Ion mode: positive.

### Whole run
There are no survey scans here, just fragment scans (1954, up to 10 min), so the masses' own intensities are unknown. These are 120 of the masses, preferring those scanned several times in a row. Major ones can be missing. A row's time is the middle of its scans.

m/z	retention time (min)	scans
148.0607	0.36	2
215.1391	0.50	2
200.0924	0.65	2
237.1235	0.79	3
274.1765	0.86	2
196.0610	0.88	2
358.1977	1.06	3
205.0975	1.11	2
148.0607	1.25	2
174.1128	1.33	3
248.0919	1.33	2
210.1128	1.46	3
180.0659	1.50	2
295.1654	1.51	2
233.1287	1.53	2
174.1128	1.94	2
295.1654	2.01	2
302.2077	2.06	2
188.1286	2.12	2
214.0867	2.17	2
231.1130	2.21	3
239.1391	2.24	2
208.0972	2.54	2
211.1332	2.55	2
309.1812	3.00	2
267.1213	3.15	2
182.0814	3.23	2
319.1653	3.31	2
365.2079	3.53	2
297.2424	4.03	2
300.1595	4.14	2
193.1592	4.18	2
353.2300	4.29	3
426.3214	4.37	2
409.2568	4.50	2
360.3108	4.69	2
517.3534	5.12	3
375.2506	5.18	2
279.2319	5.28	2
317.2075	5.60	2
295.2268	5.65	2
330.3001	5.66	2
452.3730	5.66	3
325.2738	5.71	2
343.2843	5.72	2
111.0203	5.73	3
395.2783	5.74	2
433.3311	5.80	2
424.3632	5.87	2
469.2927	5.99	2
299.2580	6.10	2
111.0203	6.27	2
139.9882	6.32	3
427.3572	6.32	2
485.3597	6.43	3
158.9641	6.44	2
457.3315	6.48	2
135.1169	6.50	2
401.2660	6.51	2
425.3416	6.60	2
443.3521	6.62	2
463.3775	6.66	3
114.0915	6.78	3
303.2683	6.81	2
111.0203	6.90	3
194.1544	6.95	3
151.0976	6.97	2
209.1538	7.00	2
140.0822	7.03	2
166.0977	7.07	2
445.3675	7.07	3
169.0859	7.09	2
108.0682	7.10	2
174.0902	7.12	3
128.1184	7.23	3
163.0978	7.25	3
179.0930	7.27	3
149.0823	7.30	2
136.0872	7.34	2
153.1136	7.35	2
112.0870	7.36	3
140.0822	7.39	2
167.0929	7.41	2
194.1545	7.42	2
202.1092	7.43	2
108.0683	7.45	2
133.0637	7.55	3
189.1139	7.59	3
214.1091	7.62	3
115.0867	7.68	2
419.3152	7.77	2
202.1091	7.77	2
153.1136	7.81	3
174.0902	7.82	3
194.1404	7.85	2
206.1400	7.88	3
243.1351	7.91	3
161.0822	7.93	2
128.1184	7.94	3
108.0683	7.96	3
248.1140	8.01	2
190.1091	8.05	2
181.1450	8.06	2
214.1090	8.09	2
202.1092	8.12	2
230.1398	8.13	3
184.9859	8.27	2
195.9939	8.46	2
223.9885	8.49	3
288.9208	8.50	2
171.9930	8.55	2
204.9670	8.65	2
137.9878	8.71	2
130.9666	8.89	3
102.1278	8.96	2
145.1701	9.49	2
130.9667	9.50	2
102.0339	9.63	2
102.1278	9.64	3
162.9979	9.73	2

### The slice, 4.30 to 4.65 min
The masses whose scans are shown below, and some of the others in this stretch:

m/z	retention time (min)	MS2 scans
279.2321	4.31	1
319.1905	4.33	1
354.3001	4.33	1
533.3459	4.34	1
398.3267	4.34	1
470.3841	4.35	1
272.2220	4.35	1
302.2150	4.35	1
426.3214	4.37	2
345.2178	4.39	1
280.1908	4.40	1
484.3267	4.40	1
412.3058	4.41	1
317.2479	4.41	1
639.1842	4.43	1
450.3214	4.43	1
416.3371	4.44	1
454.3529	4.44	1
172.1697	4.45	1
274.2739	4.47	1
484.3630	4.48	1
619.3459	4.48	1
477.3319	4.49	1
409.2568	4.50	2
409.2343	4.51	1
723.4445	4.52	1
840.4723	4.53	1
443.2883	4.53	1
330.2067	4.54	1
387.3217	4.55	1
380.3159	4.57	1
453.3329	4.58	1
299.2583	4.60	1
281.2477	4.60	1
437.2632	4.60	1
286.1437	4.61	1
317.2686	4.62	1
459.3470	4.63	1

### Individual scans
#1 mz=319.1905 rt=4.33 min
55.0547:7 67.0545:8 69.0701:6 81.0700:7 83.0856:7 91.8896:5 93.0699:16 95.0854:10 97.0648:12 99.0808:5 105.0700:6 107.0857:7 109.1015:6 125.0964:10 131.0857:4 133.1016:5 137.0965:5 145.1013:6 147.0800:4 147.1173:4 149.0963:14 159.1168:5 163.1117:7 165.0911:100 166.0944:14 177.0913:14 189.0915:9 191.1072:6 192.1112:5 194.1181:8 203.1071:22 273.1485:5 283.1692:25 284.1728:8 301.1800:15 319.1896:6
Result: Ion formula C19H27O4+; adduct and structure open.
Annotated peaks:
  55.0547 = C4H7+
  67.0545 = C5H7+
  69.0701 = C5H9+
  81.0700 = C6H9+
  83.0856 = C6H11+
  93.0699 = C7H9+
  95.0854 = C7H11+
  97.0648 = C6H9O+
  99.0808 = C6H11O+
  105.0700 = C8H9+
  107.0857 = C8H11+
  109.1015 = C8H13+
  125.0964 = C8H13O+ loss of C11H14O3
  131.0857 = C10H11+ loss of C9H16O4
  133.1016 = C10H13+ loss of C9H14O4
  137.0965 = C9H13O+ loss of C10H14O3
  145.1013 = C11H13+ loss of C8H14O4
  147.0800 = C10H11O+ loss of C9H16O3
  147.1173 = C11H15+ loss of C8H12O4
  149.0963 = C10H13O+ loss of C9H14O3
  159.1168 = C12H15+ loss of C7H12O4
  163.1117 = C11H15O+ loss of C8H12O3
  165.0911 = C10H13O2+ loss of C9H14O2
  177.0913 = C11H13O2+ loss of C8H14O2
  189.0915 = C12H13O2+ loss of C7H14O2
  191.1072 = C12H15O2+ loss of C7H12O2
  203.1071 = C13H15O2+ loss of C6H12O2
  273.1485 = C17H21O3+ loss of C2H6O
  283.1692 = C19H23O2+ loss of 2 H2O
  301.1800 = C19H25O3+ loss of H2O
  319.1896 = C19H27O4+ precursor

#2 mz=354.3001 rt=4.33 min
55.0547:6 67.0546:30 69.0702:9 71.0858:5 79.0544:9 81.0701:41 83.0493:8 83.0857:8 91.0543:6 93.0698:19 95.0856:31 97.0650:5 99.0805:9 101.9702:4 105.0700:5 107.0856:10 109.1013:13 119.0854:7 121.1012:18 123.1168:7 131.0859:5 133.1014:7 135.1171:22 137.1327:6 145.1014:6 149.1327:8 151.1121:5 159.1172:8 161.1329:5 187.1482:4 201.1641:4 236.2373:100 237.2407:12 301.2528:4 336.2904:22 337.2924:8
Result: Likely formula C21H39NO3 ([M+H]+, ion C21H40NO3+).
Annotated peaks:
  55.0547 = C4H7+
  67.0546 = C5H7+
  69.0702 = C5H9+
  71.0858 = C5H11+
  79.0544 = C6H7+
  81.0701 = C6H9+
  83.0493 = C5H7O+
  83.0857 = C6H11+
  91.0543 = C7H7+
  93.0698 = C7H9+
  95.0856 = C7H11+
  97.0650 = C6H9O+
  99.0805 = C6H11O+
  105.0700 = C8H9+
  107.0856 = C8H11+
  109.1013 = C8H13+
  119.0854 = C9H11+
  121.1012 = C9H13+
  123.1168 = C9H15+
  131.0859 = C10H11+
  133.1014 = C10H13+
  135.1171 = C10H15+
  137.1327 = C10H17+
  145.1014 = C11H13+
  149.1327 = C11H17+
  151.1121 = C10H15O+
  159.1172 = C12H15+
  161.1329 = C12H17+
  187.1482 = C14H19+
  236.2373 = C16H30N+ loss of C5H10O3
  301.2528 = C21H33O+ loss of 2 H2O + NH3
  336.2904 = C21H38NO2+ loss of H2O

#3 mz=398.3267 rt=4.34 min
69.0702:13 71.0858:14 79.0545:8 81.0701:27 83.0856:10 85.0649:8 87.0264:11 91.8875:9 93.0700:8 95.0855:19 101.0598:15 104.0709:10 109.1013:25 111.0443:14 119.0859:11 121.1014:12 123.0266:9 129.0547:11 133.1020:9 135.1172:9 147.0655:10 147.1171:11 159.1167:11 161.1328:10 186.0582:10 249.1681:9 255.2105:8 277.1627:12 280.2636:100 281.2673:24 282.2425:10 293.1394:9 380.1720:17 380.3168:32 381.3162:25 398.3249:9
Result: Best ion formula, uncertain: C23H44NO4+.
Annotated peaks:
  69.0702 = C5H9+
  71.0858 = C5H11+
  79.0545 = C6H7+
  81.0701 = C6H9+
  83.0856 = C6H11+
  85.0649 = C5H9O+
  93.0700 = C7H9+
  95.0855 = C7H11+
  101.0598 = C5H9O2+
  104.0709 = C4H10NO2+
  109.1013 = C8H13+
  111.0443 = C6H7O2+
  119.0859 = C9H11+
  121.1014 = C9H13+
  129.0547 = C6H9O3+
  133.1020 = C10H13+
  135.1172 = C10H15+
  147.0655 = C6H11O4+
  147.1171 = C11H15+
  159.1167 = C12H15+
  161.1328 = C12H17+
  280.2636 = C18H34NO+ loss of C5H10O3
  282.2425 = C17H32NO2+ loss of C6H12O2
  380.3168 = C23H42NO3+ loss of H2O
  398.3249 = C23H44NO4+ precursor

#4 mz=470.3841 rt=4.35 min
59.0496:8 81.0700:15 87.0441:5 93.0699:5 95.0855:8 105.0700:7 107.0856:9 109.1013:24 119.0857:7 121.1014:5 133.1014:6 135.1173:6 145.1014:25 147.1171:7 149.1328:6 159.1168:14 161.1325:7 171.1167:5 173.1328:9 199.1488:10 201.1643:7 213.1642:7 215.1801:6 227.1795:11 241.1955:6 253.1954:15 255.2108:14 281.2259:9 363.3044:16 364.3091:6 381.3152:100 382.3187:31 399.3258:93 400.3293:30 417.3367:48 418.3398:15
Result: Likely formula C27H48O5 ([M+NH4]+, ion C27H52NO5+). Class: Steroids and steroid derivatives.
Ranked candidates for C27H48O5 [M+NH4]+:
  5beta-Bufol, CC(CCCC(C)(O)CO)C1CCC2C3C(O)CC4CC(O)CCC4(C)C3CC(O)C12C: 0.14
  5b-Cholestane-3a,7a,12a,24,25-pentol, CC(CCC(O)C(C)(C)O)C1CCC2C3C(O)CC4CC(O)CCC4(C)C3CC(O)C12C: 0.08
  5b-Cholestane-3a,7a,12a,23R,25-pentol, CC(CC(O)CC(C)(C)O)C1CCC2C3C(O)CC4CC(O)CCC4(C)C3CC(O)C12C: 0.05
  5beta-cholestane-3alpha,7alpha,12alpha,24,26-pentol, CC(CO)C(O)CCC(C)C1CCC2C3C(O)CC4CC(O)CCC4(C)C3CC(O)C12C: 0.04
  not listed: 0.69
Annotated peaks:
  59.0496 = C3H7O+
  81.0700 = C6H9+
  87.0441 = C4H7O2+
  93.0699 = C7H9+
  95.0855 = C7H11+
  105.0700 = C8H9+
  107.0856 = C8H11+
  109.1013 = C8H13+
  119.0857 = C9H11+
  121.1014 = C9H13+
  133.1014 = C10H13+
  135.1173 = C10H15+
  145.1014 = C11H13+
  147.1171 = C11H15+
  149.1328 = C11H17+
  159.1168 = C12H15+
  161.1325 = C12H17+
  171.1167 = C13H15+
  173.1328 = C13H17+
  199.1488 = C15H19+
  201.1643 = C15H21+
  213.1642 = C16H21+
  215.1801 = C16H23+
  227.1795 = C17H23+
  241.1955 = C18H25+
  253.1954 = C19H25+
  255.2108 = C19H27+
  381.3152 = C27H41O+
  399.3258 = C27H43O2+
  417.3367 = C27H45O3+ loss of 2 H2O + NH3

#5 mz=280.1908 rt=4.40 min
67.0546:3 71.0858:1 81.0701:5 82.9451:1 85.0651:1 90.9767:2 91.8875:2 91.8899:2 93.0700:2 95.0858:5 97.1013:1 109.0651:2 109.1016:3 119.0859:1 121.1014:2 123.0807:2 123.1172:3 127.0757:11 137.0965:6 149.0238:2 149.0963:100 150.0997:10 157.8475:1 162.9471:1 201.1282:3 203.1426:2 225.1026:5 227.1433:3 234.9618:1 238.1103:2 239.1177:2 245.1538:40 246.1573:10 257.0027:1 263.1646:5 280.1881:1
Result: Likely formula C16H22O3 ([M+NH4]+, ion C16H26NO3+).
Ranked candidates for C16H22O3 [M+NH4]+:
  CC(=CCc1c(O)cc(C)c(C)c1C)CCC(=O)O: 0.09
  Cc1cc(C)c2c(c1C)OC(C)(CCC(=O)O)CC2 (in silico): 0.07
  not listed: 0.84
Annotated peaks:
  81.0701 = C6H9+ loss of C10H17NO3
  95.0858 = C7H11+ loss of C9H15NO3
  127.0757 = C7H11O2+ loss of C9H15NO
  137.0965 = C9H13O+ loss of C7H13NO2
  149.0963 = C10H13O+ loss of C6H13NO2
  245.1538 = C16H21O2+ loss of H2O + NH3
  263.1646 = C16H23O3+ loss of NH3
  280.1881 = C16H26NO3+ precursor

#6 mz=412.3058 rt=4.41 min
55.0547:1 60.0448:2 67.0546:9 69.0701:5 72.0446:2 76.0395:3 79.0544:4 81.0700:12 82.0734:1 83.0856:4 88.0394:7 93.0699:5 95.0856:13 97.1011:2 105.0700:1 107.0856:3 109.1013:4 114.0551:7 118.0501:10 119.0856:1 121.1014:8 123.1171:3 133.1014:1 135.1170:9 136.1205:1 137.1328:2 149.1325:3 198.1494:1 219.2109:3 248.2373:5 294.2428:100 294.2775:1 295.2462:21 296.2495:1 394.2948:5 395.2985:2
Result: Likely formula C23H41NO5 ([M+H]+, ion C23H42NO5+).
Annotated peaks:
  67.0546 = C5H7+
  69.0701 = C5H9+
  81.0700 = C6H9+
  88.0394 = C3H6NO2+
  93.0699 = C7H9+
  95.0856 = C7H11+
  109.1013 = C8H13+
  114.0551 = C5H8NO2+
  118.0501 = C4H8NO3+
  121.1014 = C9H13+
  135.1170 = C10H15+
  248.2373 = C17H30N+ loss of C6H12O5
  294.2428 = C18H32NO2+ loss of C5H10O3
  394.2948 = C23H40NO4+ loss of H2O

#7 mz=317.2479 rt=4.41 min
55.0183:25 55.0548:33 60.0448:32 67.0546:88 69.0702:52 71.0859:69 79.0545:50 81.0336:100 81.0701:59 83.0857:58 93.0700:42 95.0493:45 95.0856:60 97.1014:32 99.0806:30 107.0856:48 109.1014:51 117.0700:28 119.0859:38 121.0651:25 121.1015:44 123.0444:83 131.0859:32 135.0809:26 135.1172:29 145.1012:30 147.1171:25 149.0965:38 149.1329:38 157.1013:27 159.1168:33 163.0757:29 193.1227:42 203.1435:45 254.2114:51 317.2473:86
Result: Ion formula C21H33O2+; adduct and structure open.
Ranked candidates for C21H32O2 [M+H]+:
  CCCCCC(=O)C=CC=CCCCCCCCc1ccco1 (in silico): 0.11
  not listed: 0.89
Annotated peaks:
  55.0183 = C3H3O+
  55.0548 = C4H7+
  67.0546 = C5H7+
  69.0702 = C5H9+
  71.0859 = C5H11+
  79.0545 = C6H7+
  81.0336 = C5H5O+
  81.0701 = C6H9+
  83.0857 = C6H11+
  93.0700 = C7H9+
  95.0493 = C6H7O+
  95.0856 = C7H11+
  97.1014 = C7H13+
  99.0806 = C6H11O+
  107.0856 = C8H11+
  109.1014 = C8H13+
  117.0700 = C9H9+
  119.0859 = C9H11+ loss of C12H22O2
  121.0651 = C8H9O+ loss of C13H24O
  121.1015 = C9H13+ loss of C12H20O2
  123.0444 = C7H7O2+ loss of C14H26
  131.0859 = C10H11+ loss of C11H22O2
  135.0809 = C9H11O+ loss of C12H22O
  135.1172 = C10H15+ loss of C11H18O2
  145.1012 = C11H13+ loss of C10H20O2
  147.1171 = C11H15+ loss of C10H18O2
  149.0965 = C10H13O+ loss of C11H20O
  149.1329 = C11H17+ loss of C10H16O2
  157.1013 = C12H13+ loss of C9H20O2
  159.1168 = C12H15+ loss of C9H18O2
  163.0757 = C10H11O2+ loss of C11H22
  193.1227 = C12H17O2+ loss of C9H16
  203.1435 = C14H19O+ loss of C7H14O
  317.2473 = C21H33O2+ precursor

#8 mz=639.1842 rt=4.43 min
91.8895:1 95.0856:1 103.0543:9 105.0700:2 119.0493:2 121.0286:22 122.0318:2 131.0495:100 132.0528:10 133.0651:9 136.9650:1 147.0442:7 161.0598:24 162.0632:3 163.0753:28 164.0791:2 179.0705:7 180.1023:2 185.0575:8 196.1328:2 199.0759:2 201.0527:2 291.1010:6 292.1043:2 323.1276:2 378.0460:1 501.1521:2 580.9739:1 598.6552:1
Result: Likely formula C34H32O11 ([M+Na]+, ion C34H32NaO11+). Class: Furanoid lignans.
Ranked candidates for C34H32O11 [M+Na]+:
  COc1cc(C(O)C(COC(=O)c2ccc(O)cc2)Oc2ccc(C=CCOC(=O)c3ccc(O)cc3)cc2OC)ccc1O (in silico): 0.16
  COc1ccc(C(O)C(COC(=O)c2ccc(O)cc2)Oc2ccc(C=CCOC(=O)c3ccc(O)cc3)cc2OC)cc1O (in silico): 0.08
  not listed: 0.76
Annotated peaks:
  103.0543 = C8H7+
  121.0286 = C7H5O2+
  131.0495 = C9H7O+
  133.0651 = C9H9O+
  147.0442 = C9H7O2+
  161.0598 = C10H9O2+
  163.0753 = C10H11O2+
  179.0705 = C10H11O3+
  185.0575 = C10H10NaO2+
  291.1010 = C19H15O3+

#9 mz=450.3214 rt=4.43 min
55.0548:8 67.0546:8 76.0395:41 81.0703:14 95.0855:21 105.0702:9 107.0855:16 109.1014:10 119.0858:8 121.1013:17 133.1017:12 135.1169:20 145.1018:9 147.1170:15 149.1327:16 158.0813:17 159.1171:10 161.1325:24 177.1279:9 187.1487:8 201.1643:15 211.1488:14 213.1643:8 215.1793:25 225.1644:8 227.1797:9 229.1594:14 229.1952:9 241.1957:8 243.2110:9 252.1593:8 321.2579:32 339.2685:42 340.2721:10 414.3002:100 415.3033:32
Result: Neutral formula C26H43NO5 ([M+H]+); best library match Glycoursodeoxycholic acid, SMILES CC(CCC(=O)NCC(=O)O)C1CCC2C3C(O)CC4CC(O)CCC4(C)C3CCC12C. The spectrum does not separate it from glycodeoxycholic acid (CC(CCC(=O)NCC(=O)O)C1CCC2C3CCC4CC(O)CCC4(C)C3CC(O)C12C). Compound class: Lipids and lipid-like molecules > Steroids and steroid derivatives.
Annotated peaks:
  76.0395 = C2H6NO2+
  81.0703 = C6H9+
  95.0855 = C7H11+
  105.0702 = C8H9+
  107.0855 = C8H11+
  109.1014 = C8H13+
  119.0858 = C9H11+
  121.1013 = C9H13+
  133.1017 = C10H13+
  135.1169 = C10H15+
  145.1018 = C11H13+
  147.1170 = C11H15+
  149.1327 = C11H17+
  158.0813 = C7H12NO3+
  159.1171 = C12H15+
  161.1325 = C12H17+
  177.1279 = C12H17O+
  187.1487 = C14H19+
  201.1643 = C15H21+
  211.1488 = C16H19+
  213.1643 = C16H21+
  215.1793 = C16H23+
  227.1797 = C17H23+
  229.1594 = C16H21O+
  229.1952 = C17H25+
  241.1957 = C18H25+
  243.2110 = C18H27+
  252.1593 = C14H22NO3+ loss of C12H22O2
  321.2579 = C24H33+
  339.2685 = C24H35O+
  414.3002 = C26H40NO3+ loss of 2 H2O

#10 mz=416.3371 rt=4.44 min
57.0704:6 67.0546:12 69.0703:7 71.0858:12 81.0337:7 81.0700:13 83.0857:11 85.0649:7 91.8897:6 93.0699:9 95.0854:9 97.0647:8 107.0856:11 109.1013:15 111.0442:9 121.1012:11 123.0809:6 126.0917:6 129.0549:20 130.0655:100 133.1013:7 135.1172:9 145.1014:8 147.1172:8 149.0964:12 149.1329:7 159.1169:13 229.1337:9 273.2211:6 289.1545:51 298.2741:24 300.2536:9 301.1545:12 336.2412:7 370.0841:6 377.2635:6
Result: Best ion formula, uncertain: C23H46NO5+. A better scan would help confirm this.
Annotated peaks:
  57.0704 = C4H9+
  67.0546 = C5H7+
  69.0703 = C5H9+
  71.0858 = C5H11+
  81.0337 = C5H5O+
  81.0700 = C6H9+
  83.0857 = C6H11+
  85.0649 = C5H9O+
  93.0699 = C7H9+
  95.0854 = C7H11+
  97.0647 = C6H9O+
  107.0856 = C8H11+
  109.1013 = C8H13+
  111.0442 = C6H7O2+
  121.1012 = C9H13+
  123.0809 = C8H11O+
  126.0917 = C7H12NO+
  129.0549 = C6H9O3+
  130.0655 = C9H8N+
  133.1013 = C10H13+
  135.1172 = C10H15+
  145.1014 = C11H13+
  147.1172 = C11H15+
  149.0964 = C10H13O+
  149.1329 = C11H17+
  159.1169 = C12H15+
  298.2741 = C18H36NO2+ loss of C5H10O3
  300.2536 = C17H34NO3+ loss of C6H12O2

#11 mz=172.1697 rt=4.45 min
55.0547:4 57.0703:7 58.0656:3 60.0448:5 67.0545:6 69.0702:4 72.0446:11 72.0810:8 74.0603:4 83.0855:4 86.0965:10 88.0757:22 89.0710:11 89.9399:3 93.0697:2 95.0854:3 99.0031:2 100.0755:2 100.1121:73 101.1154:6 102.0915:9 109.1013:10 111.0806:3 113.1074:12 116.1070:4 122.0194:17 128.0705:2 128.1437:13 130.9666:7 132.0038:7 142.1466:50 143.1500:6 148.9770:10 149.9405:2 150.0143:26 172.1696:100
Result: Likely formula C10H21NO ([M+H]+, ion C10H22NO+).
Ranked candidates for C10H21NO [M+H]+:
  N,N-Dimethyloctanamide, CCCCCCCC(=O)N(C)C: 0.08
  N-pentylpentanamide, CCCCCNC(=O)CCCC: 0.05
  Decanamide, CCCCCCCCCC(N)=O: 0.05
  not listed: 0.82
Annotated peaks:
  55.0547 = C4H7+ loss of C6H15NO
  57.0703 = C4H9+ loss of C6H13NO
  60.0448 = C2H6NO+ loss of C8H16
  67.0545 = C5H7+
  69.0702 = C5H9+ loss of C5H13NO
  72.0446 = C3H6NO+ loss of C7H16
  72.0810 = C4H10N+ loss of C6H12O
  74.0603 = C3H8NO+ loss of C7H14
  83.0855 = C6H11+ loss of C4H11NO
  86.0965 = C5H12N+ loss of C5H10O
  88.0757 = C4H10NO+ loss of C6H12
  100.1121 = C6H14N+ loss of C4H8O
  102.0915 = C5H12NO+ loss of C5H10
  109.1013 = C8H13+
  116.1070 = C6H14NO+ loss of C4H8
  128.1437 = C8H18N+ loss of C2H4O
  172.1696 = C10H22NO+ precursor

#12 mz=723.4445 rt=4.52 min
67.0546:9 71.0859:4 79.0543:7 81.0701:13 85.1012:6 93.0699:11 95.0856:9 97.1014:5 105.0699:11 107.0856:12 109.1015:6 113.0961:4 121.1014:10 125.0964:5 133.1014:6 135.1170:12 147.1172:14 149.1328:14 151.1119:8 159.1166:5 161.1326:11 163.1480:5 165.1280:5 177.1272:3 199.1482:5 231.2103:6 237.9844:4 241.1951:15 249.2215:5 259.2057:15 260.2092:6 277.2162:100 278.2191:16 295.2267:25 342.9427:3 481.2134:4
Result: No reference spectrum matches. Formula candidates: C41H64NaO9+ 0.26; C43H63O9+ 0.13. By mass alone: 163.1480 C12H19+, 161.1326 C12H17+, 151.1119 C10H15O+, 149.1328 C11H17+, 147.1172 C11H15+, 135.1170 C10H15+, 133.1014 C10H13+, 121.1014 C9H13+, 109.1015 C8H13+, 107.0856 C8H11+, 105.0699 C8H9+, 95.0856 C7H11+, 93.0699 C7H9+, 85.1012 C6H13+, 81.0701 C6H9+, 79.0543 C6H7+, 67.0546 C5H7+.

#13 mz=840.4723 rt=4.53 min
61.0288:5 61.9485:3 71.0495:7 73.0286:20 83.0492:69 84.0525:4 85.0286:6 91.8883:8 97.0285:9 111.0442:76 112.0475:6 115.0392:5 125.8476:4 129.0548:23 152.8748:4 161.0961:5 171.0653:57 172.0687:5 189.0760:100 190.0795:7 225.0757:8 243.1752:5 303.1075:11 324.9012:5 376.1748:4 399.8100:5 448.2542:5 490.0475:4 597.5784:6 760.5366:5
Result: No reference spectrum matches. No formula scored well. By mass alone: 171.0653 C8H11O4+, 129.0548 C6H9O3+, 115.0392 C5H7O3+, 111.0442 C6H7O2+, 97.0285 C5H5O2+, 85.0286 C4H5O2+, 83.0492 C5H7O+, 73.0286 C3H5O2+, 71.0495 C4H7O+, 61.0288 C2H5O2+.

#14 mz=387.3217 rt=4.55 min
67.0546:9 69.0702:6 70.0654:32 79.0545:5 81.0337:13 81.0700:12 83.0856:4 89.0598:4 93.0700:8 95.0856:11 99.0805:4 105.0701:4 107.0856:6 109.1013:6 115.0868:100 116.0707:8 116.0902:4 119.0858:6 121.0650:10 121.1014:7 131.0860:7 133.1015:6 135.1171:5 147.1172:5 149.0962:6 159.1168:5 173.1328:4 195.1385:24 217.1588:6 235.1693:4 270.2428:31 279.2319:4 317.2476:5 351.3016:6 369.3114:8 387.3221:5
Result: [M+H]+ of C21H42N2O4; a weak lead is 3-hydroxyhexadecanoyl ornithine, CCCCCCCCCCCCCC(O)CC(=O)NC(CCCN)C(=O)O or something close to it.
Ranked candidates for C21H42N2O4 [M+H]+:
  3-hydroxyhexadecanoyl ornithine, CCCCCCCCCCCCCC(O)CC(=O)NC(CCCN)C(=O)O: 0.25
  not listed: 0.75
Annotated peaks:
  67.0546 = C5H7+
  69.0702 = C5H9+
  70.0654 = C4H8N+
  79.0545 = C6H7+
  81.0337 = C5H5O+
  81.0700 = C6H9+
  83.0856 = C6H11+
  93.0700 = C7H9+
  95.0856 = C7H11+
  99.0805 = C6H11O+
  105.0701 = C8H9+
  107.0856 = C8H11+
  109.1013 = C8H13+
  115.0868 = C5H11N2O+
  116.0707 = C5H10NO2+
  119.0858 = C9H11+
  121.0650 = C8H9O+
  121.1014 = C9H13+
  131.0860 = C10H11+
  133.1015 = C10H13+
  135.1171 = C10H15+
  147.1172 = C11H15+
  149.0962 = C10H13O+
  159.1168 = C12H15+
  195.1385 = C12H19O2+
  270.2428 = C16H32NO2+ loss of C5H11NO2
  351.3016 = C21H39N2O2+ loss of 2 H2O
  369.3114 = C21H41N2O3+ loss of H2O
  387.3221 = C21H43N2O4+ precursor

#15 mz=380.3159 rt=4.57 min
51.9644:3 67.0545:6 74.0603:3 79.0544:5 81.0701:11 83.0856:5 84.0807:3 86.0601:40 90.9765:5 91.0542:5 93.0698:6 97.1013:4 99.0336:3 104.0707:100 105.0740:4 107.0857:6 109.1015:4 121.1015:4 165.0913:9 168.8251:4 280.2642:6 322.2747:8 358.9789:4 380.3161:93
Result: Ion formula C23H42NO3+; adduct and structure open.
Annotated peaks:
  67.0545 = C5H7+
  79.0544 = C6H7+
  81.0701 = C6H9+
  83.0856 = C6H11+
  86.0601 = C4H8NO+
  91.0542 = C7H7+
  93.0698 = C7H9+
  97.1013 = C7H13+
  104.0707 = C4H10NO2+
  107.0857 = C8H11+
  165.0913 = C10H13O2+
  280.2642 = C18H34NO+ loss of C5H8O2
  322.2747 = C20H36NO2+ loss of C3H6O
  380.3161 = C23H42NO3+ precursor

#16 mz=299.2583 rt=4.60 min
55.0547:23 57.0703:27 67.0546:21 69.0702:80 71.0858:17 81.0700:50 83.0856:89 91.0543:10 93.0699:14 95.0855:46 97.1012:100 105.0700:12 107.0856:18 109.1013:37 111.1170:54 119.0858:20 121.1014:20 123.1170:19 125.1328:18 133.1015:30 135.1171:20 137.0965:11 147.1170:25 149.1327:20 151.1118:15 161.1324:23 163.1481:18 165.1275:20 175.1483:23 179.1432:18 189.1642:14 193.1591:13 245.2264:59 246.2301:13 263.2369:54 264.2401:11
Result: Ion formula C18H35O3+; adduct and structure open.
Annotated peaks:
  55.0547 = C4H7+
  57.0703 = C4H9+
  67.0546 = C5H7+
  69.0702 = C5H9+
  71.0858 = C5H11+
  81.0700 = C6H9+
  83.0856 = C6H11+
  91.0543 = C7H7+
  93.0699 = C7H9+
  95.0855 = C7H11+
  97.1012 = C7H13+
  105.0700 = C8H9+
  107.0856 = C8H11+
  109.1013 = C8H13+ loss of C10H22O3
  111.1170 = C8H15+ loss of C10H20O3
  119.0858 = C9H11+
  121.1014 = C9H13+
  123.1170 = C9H15+ loss of C9H20O3
  125.1328 = C9H17+ loss of C9H18O3
  133.1015 = C10H13+
  135.1171 = C10H15+
  137.0965 = C9H13O+
  147.1170 = C11H15+
  149.1327 = C11H17+
  151.1118 = C10H15O+
  161.1324 = C12H17+
  163.1481 = C12H19+
  245.2264 = C18H29+ loss of 3 H2O
  263.2369 = C18H31O+ loss of 2 H2O

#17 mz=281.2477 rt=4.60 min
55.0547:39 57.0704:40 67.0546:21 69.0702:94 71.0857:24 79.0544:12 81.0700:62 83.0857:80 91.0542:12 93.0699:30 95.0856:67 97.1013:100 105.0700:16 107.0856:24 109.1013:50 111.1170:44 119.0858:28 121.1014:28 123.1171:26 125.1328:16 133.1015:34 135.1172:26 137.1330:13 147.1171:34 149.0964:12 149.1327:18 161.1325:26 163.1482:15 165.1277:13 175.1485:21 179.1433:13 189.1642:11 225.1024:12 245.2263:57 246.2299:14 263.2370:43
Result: Ion formula C18H33O2+; adduct and structure open. Class: Fatty Acyls.
Annotated peaks:
  55.0547 = C4H7+
  57.0704 = C4H9+
  67.0546 = C5H7+
  69.0702 = C5H9+
  71.0857 = C5H11+
  79.0544 = C6H7+
  81.0700 = C6H9+
  83.0857 = C6H11+ loss of C12H22O2
  91.0542 = C7H7+
  93.0699 = C7H9+ loss of C11H24O2
  95.0856 = C7H11+ loss of C11H22O2
  97.1013 = C7H13+ loss of C11H20O2
  105.0700 = C8H9+
  107.0856 = C8H11+ loss of C10H22O2
  109.1013 = C8H13+ loss of C10H20O2
  111.1170 = C8H15+ loss of C10H18O2
  119.0858 = C9H11+
  121.1014 = C9H13+ loss of C9H20O2
  123.1171 = C9H15+ loss of C9H18O2
  125.1328 = C9H17+ loss of C9H16O2
  133.1015 = C10H13+
  135.1172 = C10H15+ loss of C8H18O2
  137.1330 = C10H17+ loss of C8H16O2
  147.1171 = C11H15+
  149.0964 = C10H13O+
  149.1327 = C11H17+ loss of C7H16O2
  163.1482 = C12H19+ loss of C6H14O2
  165.1277 = C11H17O+ loss of C7H16O
  179.1433 = C12H19O+ loss of C6H14O
  245.2263 = C18H29+ loss of 2 H2O
  263.2370 = C18H31O+ loss of H2O

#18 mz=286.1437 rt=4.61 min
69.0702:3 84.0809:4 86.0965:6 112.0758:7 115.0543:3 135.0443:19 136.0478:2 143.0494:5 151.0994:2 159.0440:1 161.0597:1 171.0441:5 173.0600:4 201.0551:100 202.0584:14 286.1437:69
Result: Neutral formula C17H19NO3 ([M+H]+); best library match Piperine, SMILES O=C(C=CC=Cc1ccc2c(c1)OCO2)N1CCCCC1. (Alkaloids and derivatives).
Annotated peaks:
  69.0702 = C5H9+
  84.0809 = C5H10N+ tetrahydropyridinium (piperidine type)
  86.0965 = C5H12N+ (*N1CCCCC1)
  112.0758 = C6H10NO+ (*C(=O)N1CCCCC1)
  115.0543 = C9H7+ loss of C8H13NO3
  135.0443 = C8H7O2+ loss of C9H13NO
  143.0494 = C10H7O+ loss of C7H13NO2
  159.0440 = C10H7O2+ loss of C7H13NO
  171.0441 = C11H7O2+ loss of C6H13NO
  173.0600 = C11H9O2+ (*C=CC=Cc1ccc2c(c1)OCO2)
  201.0551 = C12H9O3+ (*C(=O)C=CC=Cc1ccc2c(c1)OCO2)
  286.1437 = C17H20NO3+ precursor

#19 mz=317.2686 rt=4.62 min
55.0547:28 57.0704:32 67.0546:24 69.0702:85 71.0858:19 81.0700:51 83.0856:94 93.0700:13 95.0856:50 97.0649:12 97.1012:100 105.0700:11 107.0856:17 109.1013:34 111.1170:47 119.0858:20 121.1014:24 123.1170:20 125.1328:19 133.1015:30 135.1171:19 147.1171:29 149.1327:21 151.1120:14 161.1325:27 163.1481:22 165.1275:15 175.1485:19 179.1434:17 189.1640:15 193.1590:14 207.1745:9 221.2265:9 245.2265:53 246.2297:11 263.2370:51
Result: Likely formula C18H36O4 ([M+H]+, ion C18H37O4+). Class: Fatty Acyls.
Annotated peaks:
  55.0547 = C4H7+
  57.0704 = C4H9+
  67.0546 = C5H7+
  69.0702 = C5H9+
  71.0858 = C5H11+
  81.0700 = C6H9+
  83.0856 = C6H11+
  93.0700 = C7H9+
  95.0856 = C7H11+
  97.0649 = C6H9O+
  97.1012 = C7H13+
  105.0700 = C8H9+
  107.0856 = C8H11+
  109.1013 = C8H13+
  111.1170 = C8H15+
  119.0858 = C9H11+
  121.1014 = C9H13+
  123.1170 = C9H15+
  125.1328 = C9H17+ loss of C9H20O4
  133.1015 = C10H13+
  135.1171 = C10H15+
  147.1171 = C11H15+
  149.1327 = C11H17+
  151.1120 = C10H15O+
  161.1325 = C12H17+
  163.1481 = C12H19+
  165.1275 = C11H17O+
  221.2265 = C16H29+
  245.2265 = C18H29+
  263.2370 = C18H31O+ loss of 3 H2O

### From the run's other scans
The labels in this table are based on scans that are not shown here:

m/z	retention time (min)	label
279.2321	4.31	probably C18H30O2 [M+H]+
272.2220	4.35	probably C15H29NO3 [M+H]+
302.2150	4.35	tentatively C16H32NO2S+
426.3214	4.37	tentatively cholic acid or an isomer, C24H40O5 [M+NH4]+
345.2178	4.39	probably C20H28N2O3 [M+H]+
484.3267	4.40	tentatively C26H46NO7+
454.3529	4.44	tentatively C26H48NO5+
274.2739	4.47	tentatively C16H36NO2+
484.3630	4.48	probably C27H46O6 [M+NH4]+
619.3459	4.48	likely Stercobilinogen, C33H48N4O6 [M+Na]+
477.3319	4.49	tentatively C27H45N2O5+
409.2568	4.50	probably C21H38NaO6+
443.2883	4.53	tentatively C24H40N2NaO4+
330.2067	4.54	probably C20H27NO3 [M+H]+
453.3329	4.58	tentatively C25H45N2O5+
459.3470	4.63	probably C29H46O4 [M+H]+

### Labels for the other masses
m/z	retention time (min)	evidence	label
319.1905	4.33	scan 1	C19H27O4+
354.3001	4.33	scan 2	probably C21H39NO3 [M+H]+
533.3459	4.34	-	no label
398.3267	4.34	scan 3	tentatively C23H44NO4+
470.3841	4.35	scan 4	probably C27H48O5 [M+NH4]+
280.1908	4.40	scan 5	probably C16H22O3 [M+NH4]+
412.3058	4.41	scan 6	probably C23H41NO5 [M+H]+
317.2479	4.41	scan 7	C21H33O2+
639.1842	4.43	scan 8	probably C34H32O11 [M+Na]+
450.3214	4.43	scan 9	putatively Glycoursodeoxycholic acid or an isomer, C26H43NO5 [M+H]+
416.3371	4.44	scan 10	tentatively C23H46NO5+
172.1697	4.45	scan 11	probably C10H21NO [M+H]+
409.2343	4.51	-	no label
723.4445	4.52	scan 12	no label
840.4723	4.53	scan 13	no label
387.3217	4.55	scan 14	tentatively 3-hydroxyhexadecanoyl ornithine or an isomer, C21H42N2O4 [M+H]+
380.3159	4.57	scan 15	C23H42NO3+
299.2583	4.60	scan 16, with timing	probably [M+H-H2O]+ of the molecule that gives 317.2686 (C18H36O4)
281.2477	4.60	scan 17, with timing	probably [M+H-2H2O]+ of the molecule that gives 317.2686 (C18H36O4)
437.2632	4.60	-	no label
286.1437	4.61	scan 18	putatively Piperine, C17H19NO3 [M+H]+
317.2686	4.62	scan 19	probably C18H36O4 [M+H]+

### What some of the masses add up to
- At 4.62 min, 3 masses probably come from one molecule, C18H36O4: 317.2686 [M+H]+, 299.2583 [M+H-H2O]+ and 281.2477 [M+H-2H2O]+.